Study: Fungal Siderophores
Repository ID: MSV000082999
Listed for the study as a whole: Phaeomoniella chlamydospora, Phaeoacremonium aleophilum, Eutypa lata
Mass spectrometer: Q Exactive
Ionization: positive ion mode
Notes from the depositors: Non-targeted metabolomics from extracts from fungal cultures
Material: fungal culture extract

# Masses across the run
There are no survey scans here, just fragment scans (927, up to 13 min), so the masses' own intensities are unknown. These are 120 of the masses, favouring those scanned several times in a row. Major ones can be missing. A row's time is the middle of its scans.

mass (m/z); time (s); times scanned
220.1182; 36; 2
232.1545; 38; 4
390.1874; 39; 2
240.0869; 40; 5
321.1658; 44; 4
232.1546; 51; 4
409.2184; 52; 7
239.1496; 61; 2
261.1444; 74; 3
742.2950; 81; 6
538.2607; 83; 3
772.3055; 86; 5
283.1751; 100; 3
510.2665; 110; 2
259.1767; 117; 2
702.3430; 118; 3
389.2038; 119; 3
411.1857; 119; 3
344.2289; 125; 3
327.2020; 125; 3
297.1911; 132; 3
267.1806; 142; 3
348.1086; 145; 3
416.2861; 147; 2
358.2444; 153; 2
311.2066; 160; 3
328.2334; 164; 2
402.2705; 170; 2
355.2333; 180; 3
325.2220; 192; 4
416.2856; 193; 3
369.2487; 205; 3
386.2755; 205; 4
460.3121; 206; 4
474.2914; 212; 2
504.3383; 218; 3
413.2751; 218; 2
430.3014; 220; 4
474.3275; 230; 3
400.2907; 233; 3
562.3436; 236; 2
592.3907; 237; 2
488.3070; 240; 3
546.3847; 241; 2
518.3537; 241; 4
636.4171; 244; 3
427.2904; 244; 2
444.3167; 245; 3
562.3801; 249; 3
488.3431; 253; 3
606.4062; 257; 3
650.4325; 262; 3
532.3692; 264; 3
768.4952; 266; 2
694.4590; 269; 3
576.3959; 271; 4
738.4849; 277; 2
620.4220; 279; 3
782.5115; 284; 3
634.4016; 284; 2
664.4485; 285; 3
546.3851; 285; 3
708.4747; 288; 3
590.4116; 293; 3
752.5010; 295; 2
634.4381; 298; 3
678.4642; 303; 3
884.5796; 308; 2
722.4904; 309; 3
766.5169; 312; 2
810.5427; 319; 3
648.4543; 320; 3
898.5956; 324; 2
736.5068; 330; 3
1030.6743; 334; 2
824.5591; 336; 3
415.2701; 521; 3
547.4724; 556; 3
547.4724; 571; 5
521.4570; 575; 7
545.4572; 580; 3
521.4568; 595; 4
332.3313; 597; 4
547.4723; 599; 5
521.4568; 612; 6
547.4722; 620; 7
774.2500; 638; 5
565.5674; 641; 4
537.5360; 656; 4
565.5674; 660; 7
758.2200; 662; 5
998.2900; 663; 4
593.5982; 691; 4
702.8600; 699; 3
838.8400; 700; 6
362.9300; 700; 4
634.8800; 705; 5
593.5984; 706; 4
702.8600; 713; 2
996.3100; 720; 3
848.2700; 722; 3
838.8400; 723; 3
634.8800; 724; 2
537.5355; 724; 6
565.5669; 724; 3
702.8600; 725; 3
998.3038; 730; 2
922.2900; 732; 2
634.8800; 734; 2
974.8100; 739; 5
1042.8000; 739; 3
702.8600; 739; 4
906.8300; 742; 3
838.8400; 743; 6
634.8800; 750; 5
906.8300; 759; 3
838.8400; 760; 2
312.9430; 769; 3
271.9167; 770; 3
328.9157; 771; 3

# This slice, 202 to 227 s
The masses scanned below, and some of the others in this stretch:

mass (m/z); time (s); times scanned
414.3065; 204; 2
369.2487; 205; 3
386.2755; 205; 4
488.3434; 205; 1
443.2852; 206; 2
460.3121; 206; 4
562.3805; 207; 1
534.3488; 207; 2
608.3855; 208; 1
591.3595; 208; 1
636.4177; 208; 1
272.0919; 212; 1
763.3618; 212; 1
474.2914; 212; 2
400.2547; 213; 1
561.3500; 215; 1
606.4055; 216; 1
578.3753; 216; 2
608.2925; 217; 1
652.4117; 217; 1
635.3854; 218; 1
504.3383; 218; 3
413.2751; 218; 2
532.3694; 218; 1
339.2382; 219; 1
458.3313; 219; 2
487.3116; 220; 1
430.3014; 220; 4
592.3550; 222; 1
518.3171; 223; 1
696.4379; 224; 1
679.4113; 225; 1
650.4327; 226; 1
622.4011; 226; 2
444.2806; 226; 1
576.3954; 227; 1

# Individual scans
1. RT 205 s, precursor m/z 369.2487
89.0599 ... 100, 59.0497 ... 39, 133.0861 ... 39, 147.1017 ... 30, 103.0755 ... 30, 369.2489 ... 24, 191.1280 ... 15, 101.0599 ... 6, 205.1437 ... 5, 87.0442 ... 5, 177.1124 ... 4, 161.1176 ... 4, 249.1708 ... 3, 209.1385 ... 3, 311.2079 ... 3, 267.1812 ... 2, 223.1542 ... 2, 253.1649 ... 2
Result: C17H37O8+; most likely C17H36O8 as [M+H]+. No structure assigned. (p = 0.97).
Fragment ions:
m/z 369.2489 C17H37O8+ precursor
m/z 205.1437 C10H21O4+
m/z 191.1280 C9H19O4+
m/z 147.1017 C7H15O3+
m/z 103.0755 C5H11O2+
m/z 101.0599 C5H9O2+
m/z 89.0599 C4H9O2+
m/z 87.0442 C4H7O2+
m/z 59.0497 C3H7O+

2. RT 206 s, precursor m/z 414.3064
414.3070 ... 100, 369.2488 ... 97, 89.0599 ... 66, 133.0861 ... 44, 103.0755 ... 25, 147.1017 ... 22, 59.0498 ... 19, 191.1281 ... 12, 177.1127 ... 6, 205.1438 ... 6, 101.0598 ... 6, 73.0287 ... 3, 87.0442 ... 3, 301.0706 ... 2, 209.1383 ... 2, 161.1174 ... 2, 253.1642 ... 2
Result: Precursor loses C2H7N to 369.2488. Small ions: 147.1017 C7H15O3+, 103.0755 C5H11O2+, 101.0598 C5H9O2+, 89.0599 C4H9O2+, 59.0498 C3H7O+. Formula: undetermined. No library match.

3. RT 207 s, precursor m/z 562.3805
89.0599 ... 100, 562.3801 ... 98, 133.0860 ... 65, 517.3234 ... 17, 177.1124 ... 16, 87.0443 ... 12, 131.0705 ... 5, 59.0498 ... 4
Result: C25H56NO12+; most likely C25H52O12 as [M+NH4]+. No structure assigned. (p = 0.97).
Structure candidates for C25H52O12 [M+NH4]+, most likely first:
CC(C)OCCOCCOCCOCCOCCOCCOCCOCCOCCOCCOCCO, p=0.06
CCOCCOCCOCCOCCOCCOCCOCCOCCOCCOCCOCCOC, p=0.05
CC(COCCOCCOCCOCCOCCO)OCC(C)OCC(C)OCCOCCOCCO (in silico), p=0.04
other, p=0.85
Fragment ions:
m/z 562.3801 C25H56NO12+ precursor
m/z 517.3234 C23H49O12+ (loss of C2H7N)
m/z 131.0705 C6H11O3+
m/z 89.0599 C4H9O2+
m/z 87.0443 C4H7O2+

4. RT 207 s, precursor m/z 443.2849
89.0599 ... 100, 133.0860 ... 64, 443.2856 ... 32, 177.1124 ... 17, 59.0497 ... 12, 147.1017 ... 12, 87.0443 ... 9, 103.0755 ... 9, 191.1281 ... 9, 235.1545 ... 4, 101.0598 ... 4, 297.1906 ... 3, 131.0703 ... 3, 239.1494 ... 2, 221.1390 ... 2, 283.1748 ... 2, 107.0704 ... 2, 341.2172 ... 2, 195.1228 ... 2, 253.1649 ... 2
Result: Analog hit: Nonaethylene glycol | OCCOCCOCCOCCOCCOCCOCCOCCOCCO | [M+H]+ | delta +28.0313 | +C2H4. (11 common, 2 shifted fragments) So [M+H]+ of C20H42O10. The link is tentative.
Fragment ions:
m/z 443.2856 C20H43O10+ precursor
m/z 283.1748 C12H27O7+
m/z 239.1494 C10H23O6+
m/z 221.1390 C10H21O5+
m/z 195.1228 C8H19O5+
m/z 131.0703 C6H11O3+
m/z 107.0704 C4H11O3+
m/z 89.0599 C4H9O2+
m/z 87.0443 C4H7O2+

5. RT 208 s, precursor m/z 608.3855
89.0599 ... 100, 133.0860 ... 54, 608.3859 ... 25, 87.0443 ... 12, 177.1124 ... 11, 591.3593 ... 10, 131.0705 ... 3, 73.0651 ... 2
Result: Tentative: HO-PEG13-OH (C26H54O14, [M+NH4]+), OCCOCCOCCOCCOCCOCCOCCOCCOCCOCCOCCOCCOCCO, or a close isomer.
Fragment ions:
m/z 608.3859 C26H58NO14+ precursor
m/z 89.0599 C4H9O2+
m/z 87.0443 C4H7O2+
m/z 73.0651 C4H9O+

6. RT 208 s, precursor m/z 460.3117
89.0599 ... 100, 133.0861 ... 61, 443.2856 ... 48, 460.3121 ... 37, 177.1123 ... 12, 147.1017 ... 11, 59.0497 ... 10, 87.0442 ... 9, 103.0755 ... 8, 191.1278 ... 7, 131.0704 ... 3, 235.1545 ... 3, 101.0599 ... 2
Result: Appears at about the same time as scan 4, and the two masses fit one molecule, C20H42O10, as [M+H]+ there and [M+NH4]+ here. That would make the ion C20H46NO10+.
Fragment ions:
m/z 460.3121 C20H46NO10+ precursor
m/z 443.2856 C20H43O10+ (loss of NH3)
m/z 191.1278 C9H19O4+
m/z 147.1017 C7H15O3+
m/z 103.0755 C5H11O2+
m/z 89.0599 C4H9O2+
m/z 87.0442 C4H7O2+
m/z 59.0497 C3H7O+

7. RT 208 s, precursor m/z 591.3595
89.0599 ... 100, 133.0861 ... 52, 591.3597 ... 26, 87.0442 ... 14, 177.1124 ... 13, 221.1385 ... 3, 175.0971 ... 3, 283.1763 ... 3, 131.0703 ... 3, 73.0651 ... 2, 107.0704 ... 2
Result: Appears at about the same time as scan 5, and together they fit one molecule, C26H54O14, as [M+NH4]+ there and [M+H]+ here. HO-PEG13-OH, C26H54O14, [M+H]+, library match (level 2). SMILES OCCOCCOCCOCCOCCOCCOCCOCCOCCOCCOCCOCCOCCO.
Fragment ions:
m/z 591.3597 C26H55O14+ precursor
m/z 221.1385 C10H21O5+
m/z 175.0971 C8H15O4+
m/z 131.0703 C6H11O3+
m/z 89.0599 C4H9O2+
m/z 87.0442 C4H7O2+

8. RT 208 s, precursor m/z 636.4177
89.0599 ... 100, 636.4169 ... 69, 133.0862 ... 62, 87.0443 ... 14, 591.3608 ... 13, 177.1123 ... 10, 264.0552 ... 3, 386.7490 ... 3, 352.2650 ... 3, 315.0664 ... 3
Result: C28H62NO14+; most likely C28H58O14 as [M+NH4]+. No structure assigned. (p = 0.93).
Structure candidates for C28H58O14 [M+NH4]+, most likely first:
CCOCCOCCOCCOCCOCCOCCOCCOCCOCCOCCOCCOCCOCCO, p=0.19
OCCOCCOCCOCCOCCOCCOCCCCOCCOCCOCCOCCOCCOCCO (in silico), p=0.13
other, p=0.68
Fragment ions:
m/z 636.4169 C28H62NO14+ precursor
m/z 591.3608 C26H55O14+ (loss of C2H7N)
m/z 89.0599 C4H9O2+
m/z 87.0443 C4H7O2+

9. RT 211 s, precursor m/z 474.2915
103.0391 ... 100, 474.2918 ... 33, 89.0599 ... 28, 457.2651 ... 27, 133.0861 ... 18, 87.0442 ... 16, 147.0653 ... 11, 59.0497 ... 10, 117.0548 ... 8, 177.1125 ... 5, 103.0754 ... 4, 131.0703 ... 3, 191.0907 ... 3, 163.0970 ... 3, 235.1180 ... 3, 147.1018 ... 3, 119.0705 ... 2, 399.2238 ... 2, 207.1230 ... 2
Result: C20H44NO11+; most likely C20H40O11 as [M+NH4]+. No structure assigned. (p = 0.99). Class: Carboxylic acids and derivatives.
Structure candidates for C20H40O11 [M+NH4]+, most likely first:
COCCOCCOCCOCCOCCOCCOCCOCCOCC(=O)OC, p=0.16
CCOC(=O)COCCOCCOCCOCCOCCOCCOCCOCCO (in silico), p=0.06
COC(=O)CCOCCOCCOCCOCCOCCOCCOCCOCCO, p=0.03
other, p=0.75
Fragment ions:
m/z 474.2918 C20H44NO11+ precursor
m/z 457.2651 C20H41O11+ (loss of NH3)
m/z 147.0653 C6H11O4+
m/z 117.0548 C5H9O3+
m/z 103.0391 C4H7O3+
m/z 89.0599 C4H9O2+
m/z 87.0442 C4H7O2+
m/z 59.0497 C3H7O+

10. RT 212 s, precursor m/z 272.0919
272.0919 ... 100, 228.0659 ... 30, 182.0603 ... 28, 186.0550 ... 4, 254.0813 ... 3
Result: C15H14NO4+; most likely C15H13NO4 as [M+H]+. No structure assigned. (p = 0.97).
Fragment ions:
m/z 272.0919 C15H14NO4+ precursor
m/z 254.0813 C15H12NO3+ (loss of H2O)
m/z 228.0659 C13H10NO3+ (loss of C2H4O)
m/z 186.0550 C11H8NO2+ (loss of C4H6O2)
m/z 182.0603 C12H8NO+ (loss of C3H6O3)

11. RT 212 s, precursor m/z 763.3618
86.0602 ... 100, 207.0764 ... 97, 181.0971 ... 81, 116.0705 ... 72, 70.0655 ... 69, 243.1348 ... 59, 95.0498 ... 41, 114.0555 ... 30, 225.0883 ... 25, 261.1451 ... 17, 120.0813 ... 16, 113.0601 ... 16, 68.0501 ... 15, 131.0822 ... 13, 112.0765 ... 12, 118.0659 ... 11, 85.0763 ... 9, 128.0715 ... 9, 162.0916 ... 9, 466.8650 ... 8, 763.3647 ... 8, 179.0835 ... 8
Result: Small ions: 131.0822 C5H11N2O2+, 120.0813 C8H10N+, 116.0705 C5H10NO2+, 114.0555 C5H8NO2+, 113.0601 C6H9O2+, 95.0498 C6H7O+, 86.0602 C4H8NO+, 85.0763 C4H9N2+, 70.0655 C4H8N+, 68.0501 C4H6N+. Formula: undetermined. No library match.

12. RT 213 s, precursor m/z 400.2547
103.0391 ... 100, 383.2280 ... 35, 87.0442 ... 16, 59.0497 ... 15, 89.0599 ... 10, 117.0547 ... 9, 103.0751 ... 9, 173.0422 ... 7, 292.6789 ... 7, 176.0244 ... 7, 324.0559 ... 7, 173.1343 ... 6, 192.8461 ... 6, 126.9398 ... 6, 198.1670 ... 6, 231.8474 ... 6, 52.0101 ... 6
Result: C17H38NO9+; most likely C17H34O9 as [M+NH4]+. No structure assigned. (p = 0.92).
Structure candidates for C17H34O9 [M+NH4]+, most likely first:
CCOCCOCCOCCOCCOCCOCCOCC(=O)OC, p=0.14
CCOC(=O)COCCOCCOCCOCCOCCOCCOC, p=0.12
other, p=0.74
Fragment ions:
m/z 383.2280 C17H35O9+ (loss of NH3)
m/z 117.0547 C5H9O3+
m/z 103.0751 C5H11O2+
m/z 103.0391 C4H7O3+
m/z 89.0599 C4H9O2+
m/z 87.0442 C4H7O2+
m/z 59.0497 C3H7O+

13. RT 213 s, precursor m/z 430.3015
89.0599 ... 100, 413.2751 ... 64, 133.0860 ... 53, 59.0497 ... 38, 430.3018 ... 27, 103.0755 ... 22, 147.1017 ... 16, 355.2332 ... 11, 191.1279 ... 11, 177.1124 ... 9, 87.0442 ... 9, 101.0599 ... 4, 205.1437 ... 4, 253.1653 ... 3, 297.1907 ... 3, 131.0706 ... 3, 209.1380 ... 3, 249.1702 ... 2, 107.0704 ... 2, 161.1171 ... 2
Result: C19H44NO9+; most likely C19H40O9 as [M+NH4]+. No structure assigned. (p = 0.96).
Fragment ions:
m/z 430.3018 C19H44NO9+ precursor
m/z 413.2751 C19H41O9+ (loss of NH3)
m/z 355.2332 C16H35O8+ (loss of C3H9NO)
m/z 191.1279 C9H19O4+
m/z 147.1017 C7H15O3+
m/z 103.0755 C5H11O2+
m/z 89.0599 C4H9O2+
m/z 87.0442 C4H7O2+
m/z 59.0497 C3H7O+

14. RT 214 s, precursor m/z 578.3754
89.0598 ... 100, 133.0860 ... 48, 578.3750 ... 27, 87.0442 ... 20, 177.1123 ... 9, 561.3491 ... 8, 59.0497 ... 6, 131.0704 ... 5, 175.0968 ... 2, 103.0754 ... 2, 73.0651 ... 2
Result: C25H56NO13+; most likely C25H52O13 as [M+NH4]+. No structure assigned. (p = 0.99).
Fragment ions:
m/z 578.3750 C25H56NO13+ precursor
m/z 561.3491 C25H53O13+ (loss of NH3)
m/z 131.0704 C6H11O3+
m/z 89.0598 C4H9O2+
m/z 87.0442 C4H7O2+
m/z 59.0497 C3H7O+

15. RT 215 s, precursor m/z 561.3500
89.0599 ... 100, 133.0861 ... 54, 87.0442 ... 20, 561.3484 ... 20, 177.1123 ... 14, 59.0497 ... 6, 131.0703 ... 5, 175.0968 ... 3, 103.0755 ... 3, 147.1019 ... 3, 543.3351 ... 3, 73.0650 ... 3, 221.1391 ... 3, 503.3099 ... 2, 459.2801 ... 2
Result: Appears at about the same time as scan 14, and together they fit one molecule, C25H52O13, as [M+NH4]+ there and [M+H]+ here. So this ion is probably C25H53O13+.
Fragment ions:
m/z 561.3484 C25H53O13+ precursor
m/z 131.0703 C6H11O3+
m/z 89.0599 C4H9O2+
m/z 87.0442 C4H7O2+
m/z 59.0497 C3H7O+

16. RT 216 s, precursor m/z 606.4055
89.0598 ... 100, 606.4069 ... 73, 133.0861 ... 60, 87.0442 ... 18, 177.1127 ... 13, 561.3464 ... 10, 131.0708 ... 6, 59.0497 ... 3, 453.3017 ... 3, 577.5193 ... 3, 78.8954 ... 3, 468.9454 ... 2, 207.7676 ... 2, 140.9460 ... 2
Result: C27H60NO13+; most likely C27H56O13 as [M+NH4]+. No structure assigned. (p = 0.97).
Fragment ions:
m/z 606.4069 C27H60NO13+ precursor
m/z 131.0708 C6H11O3+
m/z 89.0598 C4H9O2+
m/z 87.0442 C4H7O2+

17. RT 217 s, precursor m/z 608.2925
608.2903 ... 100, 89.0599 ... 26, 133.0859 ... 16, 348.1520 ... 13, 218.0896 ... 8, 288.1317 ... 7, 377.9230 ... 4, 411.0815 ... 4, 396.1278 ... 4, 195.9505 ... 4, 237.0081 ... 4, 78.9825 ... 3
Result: Small ions: 89.0599 C4H9O2+. Formula: undetermined. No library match.

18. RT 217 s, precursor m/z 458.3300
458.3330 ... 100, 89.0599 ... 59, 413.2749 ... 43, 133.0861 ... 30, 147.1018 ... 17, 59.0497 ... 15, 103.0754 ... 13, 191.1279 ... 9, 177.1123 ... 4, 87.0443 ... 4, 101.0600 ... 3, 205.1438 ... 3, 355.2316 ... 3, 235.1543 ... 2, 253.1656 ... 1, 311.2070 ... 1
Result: Best ion formula, uncertain: C21H48NO9+. (p = 0.71).
Fragment ions:
m/z 458.3330 C21H48NO9+ precursor
m/z 413.2749 C19H41O9+ (loss of C2H7N)
m/z 205.1438 C10H21O4+
m/z 191.1279 C9H19O4+
m/z 147.1018 C7H15O3+
m/z 103.0754 C5H11O2+
m/z 101.0600 C5H9O2+
m/z 89.0599 C4H9O2+
m/z 87.0443 C4H7O2+
m/z 59.0497 C3H7O+

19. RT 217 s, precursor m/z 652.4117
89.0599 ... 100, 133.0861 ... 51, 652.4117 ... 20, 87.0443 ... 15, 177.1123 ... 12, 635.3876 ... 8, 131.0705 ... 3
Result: Tentative: HO-PEG14-OH (C28H58O15, [M+NH4]+), OCCOCCOCCOCCOCCOCCOCCOCCOCCOCCOCCOCCOCCOCCO, or a close isomer.
Fragment ions:
m/z 652.4117 C28H62NO15+ precursor
m/z 635.3876 C28H59O15+ (loss of NH3)
m/z 131.0705 C6H11O3+
m/z 89.0599 C4H9O2+
m/z 87.0443 C4H7O2+

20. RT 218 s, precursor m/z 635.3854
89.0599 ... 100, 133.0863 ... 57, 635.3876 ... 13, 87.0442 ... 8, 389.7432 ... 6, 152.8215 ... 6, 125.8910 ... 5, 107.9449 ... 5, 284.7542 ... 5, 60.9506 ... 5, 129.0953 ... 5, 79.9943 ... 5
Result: Appears at about the same time as scan 19, and together they fit one molecule, C28H58O15, as [M+NH4]+ there and [M+H]+ here. Likely HO-PEG14-OH, OCCOCCOCCOCCOCCOCCOCCOCCOCCOCCOCCOCCOCCOCCO (C28H58O15, [M+H]+). (p = 0.80). Class: Organooxygen compounds.
Structure candidates for C28H58O15 [M+H]+, most likely first:
HO-PEG14-OH, OCCOCCOCCOCCOCCOCCOCCOCCOCCOCCOCCOCCOCCOCCO, p=0.80
other, p=0.20
Fragment ions:
m/z 635.3876 C28H59O15+ precursor
m/z 89.0599 C4H9O2+
m/z 87.0442 C4H7O2+

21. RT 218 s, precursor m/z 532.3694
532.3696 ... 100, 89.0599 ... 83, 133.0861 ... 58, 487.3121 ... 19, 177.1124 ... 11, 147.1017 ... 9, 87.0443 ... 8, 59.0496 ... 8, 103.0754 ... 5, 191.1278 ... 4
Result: C24H54NO11+; most likely C24H50O11 as [M+NH4]+. No structure assigned. (p = 0.93).
Structure candidates for C24H50O11 [M+NH4]+, most likely first:
CC(CO)OCC(C)OCC(C)OCC(C)OCCOCCOCCOCCOCCOCCO (in silico), p=0.08
CCCCOCCOCCOCCOCCOCCOCCOCCOCCOCCOCCO, p=0.08
CCC(C)OCCOCCOCCOCCOCCOCCOCCOCCOCCOCCO, p=0.04
other, p=0.80
Fragment ions:
m/z 532.3696 C24H54NO11+ precursor
m/z 487.3121 C22H47O11+ (loss of C2H7N)
m/z 191.1278 C9H19O4+
m/z 147.1017 C7H15O3+
m/z 103.0754 C5H11O2+
m/z 89.0599 C4H9O2+
m/z 87.0443 C4H7O2+
m/z 59.0496 C3H7O+

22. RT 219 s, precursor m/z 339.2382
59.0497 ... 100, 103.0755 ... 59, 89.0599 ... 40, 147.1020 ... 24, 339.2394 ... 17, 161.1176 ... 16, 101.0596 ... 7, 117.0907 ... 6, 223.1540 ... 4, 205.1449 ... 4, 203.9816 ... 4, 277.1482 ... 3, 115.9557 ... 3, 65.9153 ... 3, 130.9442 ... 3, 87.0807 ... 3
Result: C16H35O7+; most likely C16H34O7 as [M+H]+. No structure assigned. (p = 0.98).
Fragment ions:
m/z 339.2394 C16H35O7+ precursor
m/z 161.1176 C8H17O3+
m/z 147.1020 C7H15O3+
m/z 117.0907 C6H13O2+
m/z 103.0755 C5H11O2+
m/z 101.0596 C5H9O2+
m/z 89.0599 C4H9O2+
m/z 59.0497 C3H7O+

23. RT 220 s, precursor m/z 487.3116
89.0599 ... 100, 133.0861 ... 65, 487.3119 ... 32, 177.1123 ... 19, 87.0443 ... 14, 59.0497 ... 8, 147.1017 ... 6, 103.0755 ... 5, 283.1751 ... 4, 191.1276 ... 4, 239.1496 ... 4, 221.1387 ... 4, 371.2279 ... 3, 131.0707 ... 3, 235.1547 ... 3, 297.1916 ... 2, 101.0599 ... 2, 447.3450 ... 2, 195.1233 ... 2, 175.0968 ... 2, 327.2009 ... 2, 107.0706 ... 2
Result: C22H47O11+; most likely C22H46O11 as [M+H]+. No structure assigned. (p = 0.92).
Fragment ions:
m/z 487.3119 C22H47O11+ precursor
m/z 283.1751 C12H27O7+
m/z 239.1496 C10H23O6+
m/z 221.1387 C10H21O5+
m/z 191.1276 C9H19O4+
m/z 147.1017 C7H15O3+
m/z 103.0755 C5H11O2+
m/z 89.0599 C4H9O2+
m/z 87.0443 C4H7O2+
m/z 59.0497 C3H7O+

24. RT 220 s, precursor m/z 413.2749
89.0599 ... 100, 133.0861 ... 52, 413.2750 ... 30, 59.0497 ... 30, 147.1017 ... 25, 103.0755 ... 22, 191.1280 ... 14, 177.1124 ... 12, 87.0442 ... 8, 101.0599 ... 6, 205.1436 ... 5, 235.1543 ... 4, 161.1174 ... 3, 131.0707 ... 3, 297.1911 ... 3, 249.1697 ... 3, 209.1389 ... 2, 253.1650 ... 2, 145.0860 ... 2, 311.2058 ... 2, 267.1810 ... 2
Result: Elutes with scan 13, and the two masses fit one molecule, C19H40O9, as [M+NH4]+ there and [M+H]+ here. That would make the ion C19H41O9+.
Fragment ions:
m/z 413.2750 C19H41O9+ precursor
m/z 235.1543 C11H23O5+
m/z 205.1436 C10H21O4+
m/z 191.1280 C9H19O4+
m/z 147.1017 C7H15O3+
m/z 103.0755 C5H11O2+
m/z 101.0599 C5H9O2+
m/z 89.0599 C4H9O2+
m/z 87.0442 C4H7O2+
m/z 59.0497 C3H7O+

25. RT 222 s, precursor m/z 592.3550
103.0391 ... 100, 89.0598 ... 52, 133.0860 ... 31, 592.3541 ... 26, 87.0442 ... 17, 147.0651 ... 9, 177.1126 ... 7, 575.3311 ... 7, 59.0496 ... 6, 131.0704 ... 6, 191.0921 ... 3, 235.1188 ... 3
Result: C25H54NO14+; most likely C25H50O14 as [M+NH4]+. No structure assigned. (p = 0.99). Class: Carboxylic acids and derivatives.
Structure candidates for C25H50O14 [M+NH4]+, most likely first:
COC(=O)COCCOCCOCCOCCOCCOCCOCCOCCOCCOCCOCCO, p=0.18
other, p=0.82
Fragment ions:
m/z 592.3541 C25H54NO14+ precursor
m/z 147.0651 C6H11O4+
m/z 131.0704 C6H11O3+
m/z 103.0391 C4H7O3+
m/z 89.0598 C4H9O2+
m/z 87.0442 C4H7O2+
m/z 59.0496 C3H7O+

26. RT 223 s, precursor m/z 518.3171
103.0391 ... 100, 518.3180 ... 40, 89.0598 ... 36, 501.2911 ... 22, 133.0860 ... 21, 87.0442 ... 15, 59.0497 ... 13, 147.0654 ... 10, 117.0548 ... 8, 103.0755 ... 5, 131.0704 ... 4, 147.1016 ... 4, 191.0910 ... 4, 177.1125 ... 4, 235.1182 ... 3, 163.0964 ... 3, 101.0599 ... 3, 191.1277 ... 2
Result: C22H48NO12+; most likely C22H44O12 as [M+NH4]+. No structure assigned. (p = 0.90).
Structure candidates for C22H44O12 [M+NH4]+, most likely first:
CCOC(=O)COCCOCCOCCOCCOCCOCCOCCOCCOCCO (in silico), p=0.20
COC(=O)CCOCCOCCOCCOCCOCCOCCOCCOCCOCCO, p=0.03
other, p=0.77
Fragment ions:
m/z 518.3180 C22H48NO12+ precursor
m/z 501.2911 C22H45O12+ (loss of NH3)
m/z 147.1016 C7H15O3+
m/z 147.0654 C6H11O4+
m/z 131.0704 C6H11O3+
m/z 117.0548 C5H9O3+
m/z 103.0755 C5H11O2+
m/z 103.0391 C4H7O3+
m/z 89.0598 C4H9O2+
m/z 87.0442 C4H7O2+
m/z 59.0497 C3H7O+

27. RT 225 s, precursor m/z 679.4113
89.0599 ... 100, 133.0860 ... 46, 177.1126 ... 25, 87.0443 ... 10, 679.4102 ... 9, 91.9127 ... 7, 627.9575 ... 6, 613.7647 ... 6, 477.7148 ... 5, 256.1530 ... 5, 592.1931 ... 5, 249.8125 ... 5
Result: Likely HO-PEG15-OH, OCCOCCOCCOCCOCCOCCOCCOCCOCCOCCOCCOCCOCCOCCOCCO (C30H62O16, [M+H]+). (p = 0.84).
Structure candidates for C30H62O16 [M+H]+, most likely first:
HO-PEG15-OH, OCCOCCOCCOCCOCCOCCOCCOCCOCCOCCOCCOCCOCCOCCOCCO, p=0.84
other, p=0.16
Fragment ions:
m/z 679.4102 C30H63O16+ precursor
m/z 89.0599 C4H9O2+
m/z 87.0443 C4H7O2+

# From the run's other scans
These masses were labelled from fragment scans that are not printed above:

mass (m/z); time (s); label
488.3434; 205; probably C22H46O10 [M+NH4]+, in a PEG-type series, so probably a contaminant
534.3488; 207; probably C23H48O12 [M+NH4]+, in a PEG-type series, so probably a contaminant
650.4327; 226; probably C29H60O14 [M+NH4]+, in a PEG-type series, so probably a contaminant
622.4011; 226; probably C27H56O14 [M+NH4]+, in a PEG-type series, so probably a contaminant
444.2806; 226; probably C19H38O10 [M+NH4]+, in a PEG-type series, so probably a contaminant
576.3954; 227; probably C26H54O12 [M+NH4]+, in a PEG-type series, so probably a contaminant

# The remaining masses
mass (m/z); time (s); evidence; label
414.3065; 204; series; probably an ethoxylated polymer, in a series with steps of C2H4O
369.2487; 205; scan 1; probably C17H36O8 [M+H]+, in a PEG-type series, so probably a contaminant
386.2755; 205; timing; probably [M+NH4]+ of the molecule that gives 369.2487 (C17H36O8), in a PEG-type series, so probably a contaminant
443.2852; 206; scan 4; probably C20H42O10 [M+H]+, in a PEG-type series, so probably a contaminant
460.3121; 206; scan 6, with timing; probably [M+NH4]+ of the molecule that gives 443.2852 (C20H42O10), in a PEG-type series, so probably a contaminant
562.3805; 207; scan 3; probably C25H52O12 [M+NH4]+, in a PEG-type series, so probably a contaminant
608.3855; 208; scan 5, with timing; probably [M+NH4]+ of the molecule that gives 591.3595 (putatively HO-PEG13-OH), usually a lab contaminant
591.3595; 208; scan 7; putatively HO-PEG13-OH, C26H54O14 [M+H]+, usually a lab contaminant
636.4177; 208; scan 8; probably C28H58O14 [M+NH4]+, in a PEG-type series, so probably a contaminant
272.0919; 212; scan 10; probably C15H13NO4 [M+H]+
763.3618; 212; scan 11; not assigned
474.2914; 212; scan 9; probably C20H40O11 [M+NH4]+, in a PEG-type series, so probably a contaminant
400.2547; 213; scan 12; probably C17H34O9 [M+NH4]+, in a PEG-type series, so probably a contaminant
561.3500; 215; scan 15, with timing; probably [M+H]+ of the molecule that gives 578.3753 (C25H52O13), in a PEG-type series, so probably a contaminant
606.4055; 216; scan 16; probably C27H56O13 [M+NH4]+, in a PEG-type series, so probably a contaminant
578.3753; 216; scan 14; probably C25H52O13 [M+NH4]+, in a PEG-type series, so probably a contaminant
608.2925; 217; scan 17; not assigned
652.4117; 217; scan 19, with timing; probably [M+NH4]+ of the molecule that gives 635.3854 (likely HO-PEG14-OH), usually a lab contaminant
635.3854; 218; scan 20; likely HO-PEG14-OH, C28H58O15 [M+H]+, usually a lab contaminant
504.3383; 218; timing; probably [M+NH4]+ of the molecule that gives 487.3116 (C22H46O11), in a PEG-type series, so probably a contaminant
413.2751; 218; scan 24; probably C19H40O9 [M+H]+, in a PEG-type series, so probably a contaminant
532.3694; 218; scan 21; probably C24H50O11 [M+NH4]+, in a PEG-type series, so probably a contaminant
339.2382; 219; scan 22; probably C16H34O7 [M+H]+
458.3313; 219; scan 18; tentatively C21H48NO9+, in a PEG-type series, so probably a contaminant
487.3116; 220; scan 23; probably C22H46O11 [M+H]+, in a PEG-type series, so probably a contaminant
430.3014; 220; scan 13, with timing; probably [M+NH4]+ of the molecule that gives 413.2751 (C19H40O9), in a PEG-type series, so probably a contaminant
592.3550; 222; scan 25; probably C25H50O14 [M+NH4]+
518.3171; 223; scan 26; probably C22H44O12 [M+NH4]+, in a PEG-type series, so probably a contaminant
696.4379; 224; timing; probably [M+NH4]+ of the molecule that gives 679.4113 (likely HO-PEG15-OH), usually a lab contaminant
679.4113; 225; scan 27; likely HO-PEG15-OH, C30H62O16 [M+H]+, usually a lab contaminant

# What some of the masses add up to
- At 205 s, 2 masses probably come from one molecule, C17H36O8, in a PEG-type series, so probably a contaminant: 369.2487 [M+H]+ and 386.2755 [M+NH4]+.
- At 206 s, 2 masses probably come from one molecule, C20H42O10, in a PEG-type series, so probably a contaminant: 443.2852 [M+H]+ and 460.3121 [M+NH4]+.
- At 208 s, 2 masses probably come from one molecule, putatively HO-PEG13-OH (C26H54O14), usually a lab contaminant: 591.3595 [M+H]+ and 608.3855 [M+NH4]+.
- At 216 s, 2 masses probably come from one molecule, C25H52O13, in a PEG-type series, so probably a contaminant: 578.3753 [M+NH4]+ and 561.3500 [M+H]+.
- At 218 s, 2 masses probably come from one molecule, likely HO-PEG14-OH (C28H58O15), usually a lab contaminant: 635.3854 [M+H]+ and 652.4117 [M+NH4]+.
- At 218 s, 2 masses probably come from one molecule, C19H40O9, in a PEG-type series, so probably a contaminant: 413.2751 [M+H]+ and 430.3014 [M+NH4]+.
- At 220 s, 2 masses probably come from one molecule, C22H46O11, in a PEG-type series, so probably a contaminant: 487.3116 [M+H]+ and 504.3383 [M+NH4]+.
- At 225 s, 2 masses probably come from one molecule, likely HO-PEG15-OH (C30H62O16), usually a lab contaminant: 679.4113 [M+H]+ and 696.4379 [M+NH4]+.